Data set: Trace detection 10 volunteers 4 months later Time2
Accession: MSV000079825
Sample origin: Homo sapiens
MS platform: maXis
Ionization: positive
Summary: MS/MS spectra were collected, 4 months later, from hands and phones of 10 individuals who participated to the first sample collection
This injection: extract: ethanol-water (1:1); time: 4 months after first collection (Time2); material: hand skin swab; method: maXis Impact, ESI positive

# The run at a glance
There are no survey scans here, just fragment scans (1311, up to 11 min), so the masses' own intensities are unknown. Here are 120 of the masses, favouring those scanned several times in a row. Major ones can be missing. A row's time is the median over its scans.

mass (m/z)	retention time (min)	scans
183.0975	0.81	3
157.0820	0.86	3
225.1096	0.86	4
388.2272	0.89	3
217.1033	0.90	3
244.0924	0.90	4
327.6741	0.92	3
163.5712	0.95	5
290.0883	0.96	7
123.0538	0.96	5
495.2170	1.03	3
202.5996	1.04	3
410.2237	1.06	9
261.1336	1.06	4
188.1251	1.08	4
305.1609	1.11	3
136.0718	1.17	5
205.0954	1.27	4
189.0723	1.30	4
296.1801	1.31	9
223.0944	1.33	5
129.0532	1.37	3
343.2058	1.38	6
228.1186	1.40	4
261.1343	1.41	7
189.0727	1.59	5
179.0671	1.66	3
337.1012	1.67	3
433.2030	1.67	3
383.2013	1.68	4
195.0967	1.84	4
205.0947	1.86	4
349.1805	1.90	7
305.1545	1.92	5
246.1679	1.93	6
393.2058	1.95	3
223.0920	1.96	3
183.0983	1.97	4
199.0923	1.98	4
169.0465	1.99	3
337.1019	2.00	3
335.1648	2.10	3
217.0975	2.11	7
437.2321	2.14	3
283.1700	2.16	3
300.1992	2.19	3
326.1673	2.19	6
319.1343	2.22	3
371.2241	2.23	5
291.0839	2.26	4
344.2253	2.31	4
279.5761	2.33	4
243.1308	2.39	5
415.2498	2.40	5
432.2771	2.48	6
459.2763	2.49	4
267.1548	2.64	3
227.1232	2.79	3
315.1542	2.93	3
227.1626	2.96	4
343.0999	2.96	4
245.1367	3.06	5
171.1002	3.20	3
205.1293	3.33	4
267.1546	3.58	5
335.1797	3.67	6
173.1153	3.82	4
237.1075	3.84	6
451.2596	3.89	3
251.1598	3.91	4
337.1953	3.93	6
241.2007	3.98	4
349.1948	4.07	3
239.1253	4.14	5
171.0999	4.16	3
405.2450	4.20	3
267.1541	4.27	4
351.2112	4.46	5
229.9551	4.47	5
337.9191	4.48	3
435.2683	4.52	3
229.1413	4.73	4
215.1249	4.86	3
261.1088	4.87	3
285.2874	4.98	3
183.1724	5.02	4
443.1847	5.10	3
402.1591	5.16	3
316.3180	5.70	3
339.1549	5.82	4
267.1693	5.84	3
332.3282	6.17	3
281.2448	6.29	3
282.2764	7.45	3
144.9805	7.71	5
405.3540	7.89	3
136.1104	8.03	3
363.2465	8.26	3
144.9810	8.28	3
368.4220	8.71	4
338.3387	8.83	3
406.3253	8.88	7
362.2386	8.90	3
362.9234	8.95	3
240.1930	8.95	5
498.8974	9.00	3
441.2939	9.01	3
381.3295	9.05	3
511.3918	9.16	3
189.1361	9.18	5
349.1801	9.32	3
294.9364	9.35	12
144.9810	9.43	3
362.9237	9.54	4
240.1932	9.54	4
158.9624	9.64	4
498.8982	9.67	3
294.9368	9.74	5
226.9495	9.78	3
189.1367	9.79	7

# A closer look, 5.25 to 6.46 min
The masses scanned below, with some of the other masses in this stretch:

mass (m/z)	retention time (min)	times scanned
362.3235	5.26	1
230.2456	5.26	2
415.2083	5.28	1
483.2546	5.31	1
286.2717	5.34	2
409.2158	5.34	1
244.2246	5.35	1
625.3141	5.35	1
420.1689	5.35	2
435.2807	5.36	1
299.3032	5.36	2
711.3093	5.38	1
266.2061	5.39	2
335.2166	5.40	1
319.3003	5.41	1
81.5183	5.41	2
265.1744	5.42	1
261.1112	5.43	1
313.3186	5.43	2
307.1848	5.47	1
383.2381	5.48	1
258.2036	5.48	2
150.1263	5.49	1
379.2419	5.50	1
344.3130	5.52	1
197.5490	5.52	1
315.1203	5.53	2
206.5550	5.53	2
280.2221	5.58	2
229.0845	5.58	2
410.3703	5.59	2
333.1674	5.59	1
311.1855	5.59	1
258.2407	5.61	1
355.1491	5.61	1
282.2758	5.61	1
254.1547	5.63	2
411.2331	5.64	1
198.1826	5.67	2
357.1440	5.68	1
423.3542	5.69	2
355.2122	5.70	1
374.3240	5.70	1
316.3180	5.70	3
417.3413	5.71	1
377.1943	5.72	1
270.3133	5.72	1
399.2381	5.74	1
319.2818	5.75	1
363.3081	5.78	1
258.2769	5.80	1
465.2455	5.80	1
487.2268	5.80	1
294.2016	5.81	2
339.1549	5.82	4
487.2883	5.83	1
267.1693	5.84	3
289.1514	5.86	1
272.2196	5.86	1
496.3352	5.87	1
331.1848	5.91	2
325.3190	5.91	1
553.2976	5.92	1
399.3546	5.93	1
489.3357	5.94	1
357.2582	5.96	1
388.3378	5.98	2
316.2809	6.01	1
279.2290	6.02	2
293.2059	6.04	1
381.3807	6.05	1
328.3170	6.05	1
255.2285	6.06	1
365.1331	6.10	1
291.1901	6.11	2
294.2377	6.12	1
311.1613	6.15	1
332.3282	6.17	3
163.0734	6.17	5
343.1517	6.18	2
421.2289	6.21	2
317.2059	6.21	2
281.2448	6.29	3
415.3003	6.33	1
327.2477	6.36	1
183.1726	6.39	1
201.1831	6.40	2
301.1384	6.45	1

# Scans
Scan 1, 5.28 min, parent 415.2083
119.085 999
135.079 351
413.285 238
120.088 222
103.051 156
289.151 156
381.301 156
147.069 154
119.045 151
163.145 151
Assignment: Best ion formula, uncertain: C24H31O6+. A better scan would help confirm this. Some main peaks are unassigned, so the spectrum may be mixed.

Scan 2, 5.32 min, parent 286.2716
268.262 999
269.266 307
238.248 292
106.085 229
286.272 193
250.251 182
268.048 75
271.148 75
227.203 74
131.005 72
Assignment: The ion is C17H36NO2+. Confidence 0.92.
Annotated peaks: 106.085 = C4H12NO2+; 227.203 = C14H27O2+ (loss of C3H9N); 250.251 = C17H32N+ (loss of 2 H2O); 268.262 = C17H34NO+ (loss of H2O); 286.272 = C17H36NO2+ precursor

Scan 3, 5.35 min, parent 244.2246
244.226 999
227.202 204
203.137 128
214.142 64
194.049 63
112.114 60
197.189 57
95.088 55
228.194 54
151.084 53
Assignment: Best ion formula, uncertain: C14H30NO2+. A better scan would help confirm this.

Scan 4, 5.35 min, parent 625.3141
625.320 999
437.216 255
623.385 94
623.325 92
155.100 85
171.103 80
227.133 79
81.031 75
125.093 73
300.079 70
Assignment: Best ion formula, uncertain: C30H50NaO12+.
Annotated peaks: 81.031 = C3H6NaO+; 125.093 = C6H14NaO+; 171.103 = C9H15O3+; 625.320 = C30H50NaO12+ precursor

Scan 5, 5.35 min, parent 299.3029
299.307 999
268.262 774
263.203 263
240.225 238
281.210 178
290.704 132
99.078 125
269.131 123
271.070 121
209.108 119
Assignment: Best ion formula, uncertain: C18H39N2O+. A better scan would help confirm this. Some main peaks are unassigned, so the spectrum may be mixed.

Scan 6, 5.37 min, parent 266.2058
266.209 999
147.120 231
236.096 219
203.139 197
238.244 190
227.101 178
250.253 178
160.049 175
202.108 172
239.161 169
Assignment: Best ion formula, uncertain: C14H29NNaO2+. Another ion of the same compound would help confirm this.

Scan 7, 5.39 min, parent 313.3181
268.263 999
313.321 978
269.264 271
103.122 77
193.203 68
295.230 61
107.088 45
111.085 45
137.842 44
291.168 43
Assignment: Best ion formula, uncertain: C19H41N2O+. Confidence 0.58.
Annotated peaks: 103.122 = C5H15N2+; 268.263 = C17H34NO+ (loss of C2H7N); 313.321 = C19H41N2O+ precursor
Possible structures for C19H40N2O [M+H]+ (probability): 0.14 N-[3-(dimethylamino)propyl]tetradecanamide, CCCCCCCCCCCCCC(=O)NCCCN(C)C; 0.86 something else

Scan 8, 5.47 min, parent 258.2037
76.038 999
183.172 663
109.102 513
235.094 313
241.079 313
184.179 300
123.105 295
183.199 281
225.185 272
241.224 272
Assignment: Best ion formula, uncertain: C14H28NO3+. A better scan would help confirm this.

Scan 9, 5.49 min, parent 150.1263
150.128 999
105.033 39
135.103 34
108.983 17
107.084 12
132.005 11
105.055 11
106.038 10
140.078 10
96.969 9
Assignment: Best ion formula, uncertain: C10H16N+. A better scan would help confirm this.

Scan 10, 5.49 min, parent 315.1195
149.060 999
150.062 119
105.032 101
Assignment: Tentatively Diethylene glycol dibenzoate, O=C(OCCOCCOC(=O)c1ccccc1)c1ccccc1 (C18H18O5, [M+H]+). A better scan would help confirm this. Confidence 0.59.
Annotated peaks: 105.032 = C7H5O+; 149.060 = C9H9O2+
Possible structures for C18H18O5 [M+H]+ (probability): 0.59 Diethylene glycol dibenzoate, O=C(OCCOCCOC(=O)c1ccccc1)c1ccccc1; 0.41 something else

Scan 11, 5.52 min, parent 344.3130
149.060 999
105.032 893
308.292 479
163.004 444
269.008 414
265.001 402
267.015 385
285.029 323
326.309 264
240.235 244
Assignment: Best ion formula, uncertain: C20H42NO3+. A better scan would help confirm this. Some main peaks are unassigned, so the spectrum may be mixed.

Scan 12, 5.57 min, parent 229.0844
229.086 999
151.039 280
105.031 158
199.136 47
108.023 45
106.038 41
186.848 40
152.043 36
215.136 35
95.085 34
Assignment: Best ion formula, uncertain: C14H13O3+. Confidence 0.76.
Annotated peaks: 105.031 = C7H5O+; 151.039 = C8H7O3+ (loss of C6H6); 229.086 = C14H13O3+ precursor
Possible structures for C14H12O3 [M+H]+ (probability): 0.39 oxybenzone, COc1ccc(C(=O)c2ccccc2)c(O)c1; 0.03 (2-hydroxy-5-methoxyphenyl)-phenylmethanone, COc1ccc(O)c(C(=O)c2ccccc2)c1; 0.58 something else

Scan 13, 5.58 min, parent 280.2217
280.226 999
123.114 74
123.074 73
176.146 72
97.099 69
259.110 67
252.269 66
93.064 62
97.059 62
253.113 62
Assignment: Best ion formula, uncertain: C15H31NNaO2+. Another ion of the same compound would help confirm this.

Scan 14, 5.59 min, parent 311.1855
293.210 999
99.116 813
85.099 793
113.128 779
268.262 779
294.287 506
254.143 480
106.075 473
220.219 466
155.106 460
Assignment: Best ion formula, uncertain: C17H27O5+. This spectrum alone may not be enough to confirm it. Some main peaks are unassigned, so the spectrum may be mixed.

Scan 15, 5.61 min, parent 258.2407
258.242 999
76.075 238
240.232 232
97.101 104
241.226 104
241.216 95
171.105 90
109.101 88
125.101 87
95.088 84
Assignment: Best ion formula, uncertain: C15H32NO2+.

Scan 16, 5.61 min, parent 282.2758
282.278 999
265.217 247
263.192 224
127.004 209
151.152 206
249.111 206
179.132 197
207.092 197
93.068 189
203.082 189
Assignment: Best ion formula, uncertain: C18H36NO+. A better scan would help confirm this. Some main peaks are unassigned, so the spectrum may be mixed.

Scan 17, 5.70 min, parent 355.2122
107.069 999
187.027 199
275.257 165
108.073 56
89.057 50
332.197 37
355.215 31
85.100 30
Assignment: [M+H]+ of C16H34O6S; probably 2-(2-dodecoxyethoxy)ethyl hydrogen sulfate, CCCCCCCCCCCCOCCOCCOS(=O)(=O)O or a near isomer. Confidence 0.73. Class: Organic sulfuric acids and derivatives.
Annotated peaks: 107.069 = C4H11O3+; 187.027 = C4H11O6S+; 275.257 = C16H35O3+ (loss of SO3); 355.215 = C16H35O6S+ precursor

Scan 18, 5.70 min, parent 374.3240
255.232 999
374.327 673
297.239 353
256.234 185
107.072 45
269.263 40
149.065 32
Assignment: Tentatively bis(2-hydroxyethyl)-methyl-(2-tetradecanoyloxyethyl)azanium, CCCCCCCCCCCCCC(=O)OCC[N+](C)(CCO)CCO or a related isomer (C21H44NO4, [M]+). Confidence 0.55.
Annotated peaks: 107.072 = C4H11O3+; 255.232 = C16H31O2+; 297.239 = C18H33O3+; 374.327 = C21H44NO4+ precursor

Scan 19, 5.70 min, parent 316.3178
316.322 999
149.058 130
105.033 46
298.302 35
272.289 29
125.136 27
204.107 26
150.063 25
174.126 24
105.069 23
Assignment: Best ion formula, uncertain: C19H42NO2+. A better scan would help confirm this.

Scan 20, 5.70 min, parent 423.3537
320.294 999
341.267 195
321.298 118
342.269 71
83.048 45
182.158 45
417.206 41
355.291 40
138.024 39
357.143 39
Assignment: Tentatively CCCCCC=CCC=CCCCCCCCC(=O)NCCC[N+](C)(C)CC(=O)[O-] or a related isomer (C25H46N2O3, [M+H]+). A better scan would help confirm this. Confidence 0.60.
Annotated peaks: 83.048 = C5H7O+; 320.294 = C21H38NO+

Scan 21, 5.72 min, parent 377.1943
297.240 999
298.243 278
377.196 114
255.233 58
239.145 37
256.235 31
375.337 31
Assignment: Comes out with scan 17, and together they fit one molecule, C16H34O6S, as [M+H]+ there and [M+Na]+ here. The ion is then C16H34NaO6S+.
Annotated peaks: 297.240 = C16H34NaO3+ (loss of SO3); 377.196 = C16H34NaO6S+ precursor
Possible structures for C16H34O6S [M+Na]+ (probability): 0.46 2-(2-dodecoxyethoxy)ethyl hydrogen sulfate, CCCCCCCCCCCCOCCOCCOS(=O)(=O)O; 0.54 something else

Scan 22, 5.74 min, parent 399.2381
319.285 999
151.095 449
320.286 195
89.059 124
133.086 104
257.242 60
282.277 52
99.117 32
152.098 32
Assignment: Tentatively 2-[2-(2-dodecoxyethoxy)ethoxy]ethyl hydrogen sulfate, CCCCCCCCCCCCOCCOCCOCCOS(=O)(=O)O or a related isomer (C18H38O7S, [M+H]+). Confidence 0.54. Class: Organic sulfuric acids and derivatives.
Annotated peaks: 89.059 = C4H9O2+; 133.086 = C6H13O3+; 151.095 = C6H15O4+; 319.285 = C18H39O4+ (loss of SO3)

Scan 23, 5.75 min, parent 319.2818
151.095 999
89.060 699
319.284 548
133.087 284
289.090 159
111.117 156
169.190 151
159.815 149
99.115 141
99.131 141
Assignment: Tentatively Triethylene Glycol Monododecyl Ether, CCCCCCCCCCCCOCCOCCOCCO or a related isomer (C18H38O4, [M+H]+). Confidence 0.58. Class: Organooxygen compounds.
Annotated peaks: 99.115 = C7H15+; 111.117 = C8H15+; 151.095 = C6H15O4+; 319.284 = C18H39O4+ precursor
Possible structures for C18H38O4 [M+H]+ (probability): 0.21 Triethylene Glycol Monododecyl Ether, CCCCCCCCCCCCOCCOCCOCCO; 0.79 something else

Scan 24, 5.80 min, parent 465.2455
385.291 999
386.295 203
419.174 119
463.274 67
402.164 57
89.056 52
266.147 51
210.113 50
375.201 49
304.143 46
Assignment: Tentatively CCCCCCCCCCCCOCCOCCOCCOCCOS(=O)(=O)O or a related isomer (C20H42O8S, [M+Na]+). A better scan would help confirm this. Confidence 0.57.
Annotated peaks: 375.201 = C16H32NaO8+ (loss of C4H10S); 385.291 = C20H42NaO5+ (loss of SO3)

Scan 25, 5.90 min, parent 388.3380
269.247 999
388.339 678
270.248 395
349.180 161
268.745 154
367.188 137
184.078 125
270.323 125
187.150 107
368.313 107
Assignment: Best ion formula, uncertain: C22H46NO4+. A better scan would help confirm this.

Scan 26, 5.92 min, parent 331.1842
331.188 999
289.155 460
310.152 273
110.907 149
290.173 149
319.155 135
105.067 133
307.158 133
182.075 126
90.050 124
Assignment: Best ion formula, uncertain: C18H28NaO4+. Another ion of the same compound would help confirm this. Some main peaks are unassigned, so the spectrum may be mixed.

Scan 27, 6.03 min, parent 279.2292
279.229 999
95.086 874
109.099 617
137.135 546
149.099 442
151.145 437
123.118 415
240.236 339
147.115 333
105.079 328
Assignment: Best ion formula, uncertain: C18H31O2+. Some main peaks are unassigned, so the spectrum may be mixed.

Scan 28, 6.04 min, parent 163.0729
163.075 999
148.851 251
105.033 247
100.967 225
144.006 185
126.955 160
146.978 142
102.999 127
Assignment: Best ion formula, uncertain: C10H11O2+. A better scan would help confirm this.

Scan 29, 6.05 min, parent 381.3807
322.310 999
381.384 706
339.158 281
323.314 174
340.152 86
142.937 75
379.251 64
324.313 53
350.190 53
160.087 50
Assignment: Tentatively the lipid FA 20:1 amide of putrescine (C24H48N2O, [M+H]+). Confidence 0.58.
Annotated peaks: 322.310 = C21H40NO+ (loss of C3H9N); 381.384 = C24H49N2O+ precursor

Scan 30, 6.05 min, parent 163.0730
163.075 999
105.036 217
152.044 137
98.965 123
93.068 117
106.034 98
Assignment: Best ion formula, uncertain: C10H11O2+. A better scan would help confirm this.

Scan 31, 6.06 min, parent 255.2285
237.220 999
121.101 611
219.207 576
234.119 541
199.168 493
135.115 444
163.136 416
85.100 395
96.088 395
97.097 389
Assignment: Best ion formula, uncertain: C16H31O2+. A better scan would help confirm this.

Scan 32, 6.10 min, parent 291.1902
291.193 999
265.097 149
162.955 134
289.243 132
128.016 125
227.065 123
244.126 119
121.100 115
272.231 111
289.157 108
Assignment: Best ion formula, uncertain: C16H28NaO3+. Another ion of the same compound would help confirm this.

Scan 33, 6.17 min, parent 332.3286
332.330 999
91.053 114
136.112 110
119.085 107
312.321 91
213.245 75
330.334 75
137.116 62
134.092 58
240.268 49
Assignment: Best ion formula, uncertain: C23H42N+. A better scan would help confirm this.

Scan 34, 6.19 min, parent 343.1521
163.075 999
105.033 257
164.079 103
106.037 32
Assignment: Tentatively Di(propylene glycol) dibenzoate, CC(COCC(C)OC(=O)c1ccccc1)OC(=O)c1ccccc1 (C20H22O5, [M+H]+). Confidence 0.61. Class: Benzene and substituted derivatives.
Annotated peaks: 105.033 = C7H5O+; 163.075 = C10H11O2+
Possible structures for C20H22O5 [M+H]+ (probability): 0.61 Di(propylene glycol) dibenzoate, CC(COCC(C)OC(=O)c1ccccc1)OC(=O)c1ccccc1; 0.11 2-(2-benzoyloxypropoxy)propyl benzoate, CC(COC(=O)c1ccccc1)OCC(C)OC(=O)c1ccccc1; 0.10 3-(3-benzoyloxypropoxy)propyl benzoate, O=C(OCCCOCCCOC(=O)c1ccccc1)c1ccccc1; 0.09 2-(1-benzoyloxypropan-2-yloxy)propyl benzoate, CC(COC(=O)c1ccccc1)OC(C)COC(=O)c1ccccc1; 0.09 something else

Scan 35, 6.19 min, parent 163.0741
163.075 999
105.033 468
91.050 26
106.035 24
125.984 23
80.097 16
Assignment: Best ion formula, uncertain: C10H11O2+. A better scan would help confirm this. Confidence 0.90.
Annotated peaks: 105.033 = C7H5O+ (loss of C3H6O); 163.075 = C10H11O2+ precursor
Possible structures for C10H10O2 [M+H]+ (probability): 0.40 Benzoylacetone, CC(=O)CC(=O)c1ccccc1; 0.11 Allyl benzoate, C=CCOC(=O)c1ccccc1; 0.49 something else

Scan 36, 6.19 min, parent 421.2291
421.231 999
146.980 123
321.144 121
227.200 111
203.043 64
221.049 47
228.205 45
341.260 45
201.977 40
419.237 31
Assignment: Tentatively Tri(butoxyethyl)phosphate, CCCCOCCOP(=O)(OCCOCCCC)OCCOCCCC (C18H39O7P, [M+Na]+).

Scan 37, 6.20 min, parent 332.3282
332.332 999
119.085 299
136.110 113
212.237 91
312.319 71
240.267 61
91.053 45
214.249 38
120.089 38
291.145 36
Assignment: Tentatively dodecyl-[(4-ethylphenyl)methyl]-dimethylazanium, CCCCCCCCCCCC[N+](C)(C)Cc1ccc(CC)cc1 or a related isomer (C23H42N, [M]+). Confidence 0.66. Class: Benzene and substituted derivatives. A better scan would help confirm this.
Annotated peaks: 91.053 = C7H7+; 119.085 = C9H11+; 136.110 = C9H14N+; 212.237 = C14H30N+; 240.267 = C16H34N+ (loss of C7H8); 332.332 = C23H42N+ precursor

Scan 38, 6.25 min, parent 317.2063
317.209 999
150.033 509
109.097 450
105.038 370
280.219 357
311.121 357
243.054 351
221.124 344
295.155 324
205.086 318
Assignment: The ion is C18H30NaO3+. Another ion of the same compound would help confirm this. Some main peaks are unassigned, so the spectrum may be mixed.

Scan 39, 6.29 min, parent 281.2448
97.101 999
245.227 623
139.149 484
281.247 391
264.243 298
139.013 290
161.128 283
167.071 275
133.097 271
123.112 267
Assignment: Best ion formula, uncertain: C18H33O2+. Some main peaks are unassigned, so the spectrum may be mixed.

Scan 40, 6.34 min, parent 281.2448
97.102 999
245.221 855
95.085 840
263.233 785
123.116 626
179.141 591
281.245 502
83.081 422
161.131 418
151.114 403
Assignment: Best ion formula, uncertain: C18H33O2+. Some main peaks are unassigned, so the spectrum may be mixed.

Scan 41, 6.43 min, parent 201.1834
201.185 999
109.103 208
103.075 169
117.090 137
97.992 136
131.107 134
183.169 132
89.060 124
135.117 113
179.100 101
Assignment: The ion is C12H25O2+. A better scan would help confirm this.

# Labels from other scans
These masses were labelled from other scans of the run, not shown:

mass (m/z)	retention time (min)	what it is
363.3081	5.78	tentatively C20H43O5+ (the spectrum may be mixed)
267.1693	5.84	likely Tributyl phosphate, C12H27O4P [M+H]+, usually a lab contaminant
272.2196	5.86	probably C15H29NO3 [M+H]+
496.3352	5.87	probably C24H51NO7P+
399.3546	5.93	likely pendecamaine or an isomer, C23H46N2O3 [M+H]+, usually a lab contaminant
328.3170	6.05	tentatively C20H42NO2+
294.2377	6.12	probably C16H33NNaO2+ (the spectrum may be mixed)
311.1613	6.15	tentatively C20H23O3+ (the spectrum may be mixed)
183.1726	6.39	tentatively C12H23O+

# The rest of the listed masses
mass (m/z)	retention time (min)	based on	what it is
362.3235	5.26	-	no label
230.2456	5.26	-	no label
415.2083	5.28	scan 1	tentatively C24H31O6+ (the spectrum may be mixed)
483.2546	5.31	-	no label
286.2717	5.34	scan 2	C17H36NO2+
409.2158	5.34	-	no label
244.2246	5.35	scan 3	tentatively C14H30NO2+
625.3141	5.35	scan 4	tentatively C30H50NaO12+
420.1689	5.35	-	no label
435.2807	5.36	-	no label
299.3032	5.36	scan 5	tentatively C18H39N2O+ (the spectrum may be mixed)
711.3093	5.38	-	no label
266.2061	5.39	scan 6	tentatively C14H29NNaO2+
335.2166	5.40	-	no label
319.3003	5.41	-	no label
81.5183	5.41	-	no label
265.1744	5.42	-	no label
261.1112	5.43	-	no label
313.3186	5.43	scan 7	tentatively C19H41N2O+
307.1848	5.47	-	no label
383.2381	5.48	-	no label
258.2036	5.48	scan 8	tentatively C14H28NO3+
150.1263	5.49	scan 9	tentatively C10H16N+
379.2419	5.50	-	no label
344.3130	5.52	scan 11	tentatively C20H42NO3+ (the spectrum may be mixed)
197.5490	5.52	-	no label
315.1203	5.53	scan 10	tentatively Diethylene glycol dibenzoate, C18H18O5 [M+H]+, usually a lab contaminant
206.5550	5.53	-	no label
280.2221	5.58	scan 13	tentatively C15H31NNaO2+
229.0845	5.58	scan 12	tentatively C14H13O3+
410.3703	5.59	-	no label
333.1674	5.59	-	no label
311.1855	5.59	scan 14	tentatively C17H27O5+ (the spectrum may be mixed)
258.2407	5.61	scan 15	tentatively C15H32NO2+
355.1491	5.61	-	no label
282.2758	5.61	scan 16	tentatively C18H36NO+ (the spectrum may be mixed)
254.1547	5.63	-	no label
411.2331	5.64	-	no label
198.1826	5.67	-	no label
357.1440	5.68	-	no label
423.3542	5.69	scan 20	tentatively CCCCCC=CCC=CCCCCCCCC(=O)NCCC[N+](C)(C)CC(=O)[O-] or an isomer, C25H46N2O3 [M+H]+
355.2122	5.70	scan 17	likely 2-(2-dodecoxyethoxy)ethyl hydrogen sulfate or an isomer, C16H34O6S [M+H]+, usually a lab contaminant
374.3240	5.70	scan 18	tentatively bis(2-hydroxyethyl)-methyl-(2-tetradecanoyloxyethyl)azanium or an isomer, C21H44NO4 [M]+, usually a lab contaminant
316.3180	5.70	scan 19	tentatively C19H42NO2+
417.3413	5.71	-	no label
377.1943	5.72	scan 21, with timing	probably [M+Na]+ of the molecule that gives 355.2122 (likely 2-(2-dodecoxyethoxy)ethyl hydrogen sulfate or an isomer), usually a lab contaminant
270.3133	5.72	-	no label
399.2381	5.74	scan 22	tentatively 2-[2-(2-dodecoxyethoxy)ethoxy]ethyl hydrogen sulfate or an isomer, C18H38O7S [M+H]+, usually a lab contaminant
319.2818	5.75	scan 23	tentatively Triethylene Glycol Monododecyl Ether or an isomer, C18H38O4 [M+H]+, usually a lab contaminant
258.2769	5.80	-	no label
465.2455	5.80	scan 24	tentatively CCCCCCCCCCCCOCCOCCOCCOCCOS(=O)(=O)O or an isomer, C20H42O8S [M+Na]+, usually a lab contaminant
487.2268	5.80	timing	probably [M+2Na-H]+ of the molecule that gives 465.2455 (tentatively CCCCCCCCCCCCOCCOCCOCCOCCOS(=O)(=O)O or an isomer), usually a lab contaminant
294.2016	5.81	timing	probably [M+Na]+ of the molecule that gives 272.2196 (C15H29NO3)
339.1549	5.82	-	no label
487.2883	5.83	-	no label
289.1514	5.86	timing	probably [M+Na]+ of the molecule that gives 267.1693 (likely Tributyl phosphate), usually a lab contaminant
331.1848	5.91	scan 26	tentatively C18H28NaO4+ (the spectrum may be mixed)
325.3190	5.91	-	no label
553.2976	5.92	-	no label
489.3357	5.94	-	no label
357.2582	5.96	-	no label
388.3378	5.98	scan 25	tentatively C22H46NO4+
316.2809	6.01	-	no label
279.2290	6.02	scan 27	tentatively C18H31O2+ (the spectrum may be mixed)
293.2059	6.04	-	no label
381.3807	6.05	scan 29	tentatively FA 20:1 amide of putrescine, C24H48N2O [M+H]+
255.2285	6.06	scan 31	tentatively C16H31O2+
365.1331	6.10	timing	probably [M+Na]+ of the molecule that gives 343.1517 (tentatively Di(propylene glycol) dibenzoate), usually a lab contaminant
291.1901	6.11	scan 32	tentatively C16H28NaO3+
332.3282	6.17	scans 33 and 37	tentatively dodecyl-[(4-ethylphenyl)methyl]-dimethylazanium or an isomer, C23H42N [M]+, usually a lab contaminant
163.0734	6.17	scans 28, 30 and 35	tentatively C10H11O2+
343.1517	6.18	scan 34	tentatively Di(propylene glycol) dibenzoate, C20H22O5 [M+H]+, usually a lab contaminant
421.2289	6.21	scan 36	tentatively Tri(butoxyethyl)phosphate, C18H39O7P [M+Na]+, usually a lab contaminant
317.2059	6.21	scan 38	probably C18H30NaO3+ (the spectrum may be mixed)
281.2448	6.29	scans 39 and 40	tentatively C18H33O2+ (the spectrum may be mixed)
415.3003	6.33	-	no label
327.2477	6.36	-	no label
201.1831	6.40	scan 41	probably C12H25O2+
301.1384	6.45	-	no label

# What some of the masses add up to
- At 5.70 min, 2 masses probably come from one molecule, likely 2-(2-dodecoxyethoxy)ethyl hydrogen sulfate or an isomer (C16H34O6S), usually a lab contaminant: 355.2122 [M+H]+ and 377.1943 [M+Na]+.
- At 5.80 min, 2 masses probably come from one molecule, tentatively CCCCCCCCCCCCOCCOCCOCCOCCOS(=O)(=O)O or an isomer (C20H42O8S), usually a lab contaminant: 465.2455 [M+Na]+ and 487.2268 [M+2Na-H]+.
- At 5.84 min, 2 masses probably come from one molecule, likely Tributyl phosphate (C12H27O4P), usually a lab contaminant: 267.1693 [M+H]+ and 289.1514 [M+Na]+.
- At 5.86 min, 2 masses probably come from one molecule, C15H29NO3: 272.2196 [M+H]+ and 294.2016 [M+Na]+.
- At 6.18 min, 2 masses probably come from one molecule, tentatively Di(propylene glycol) dibenzoate (C20H22O5), usually a lab contaminant: 343.1517 [M+H]+ and 365.1331 [M+Na]+.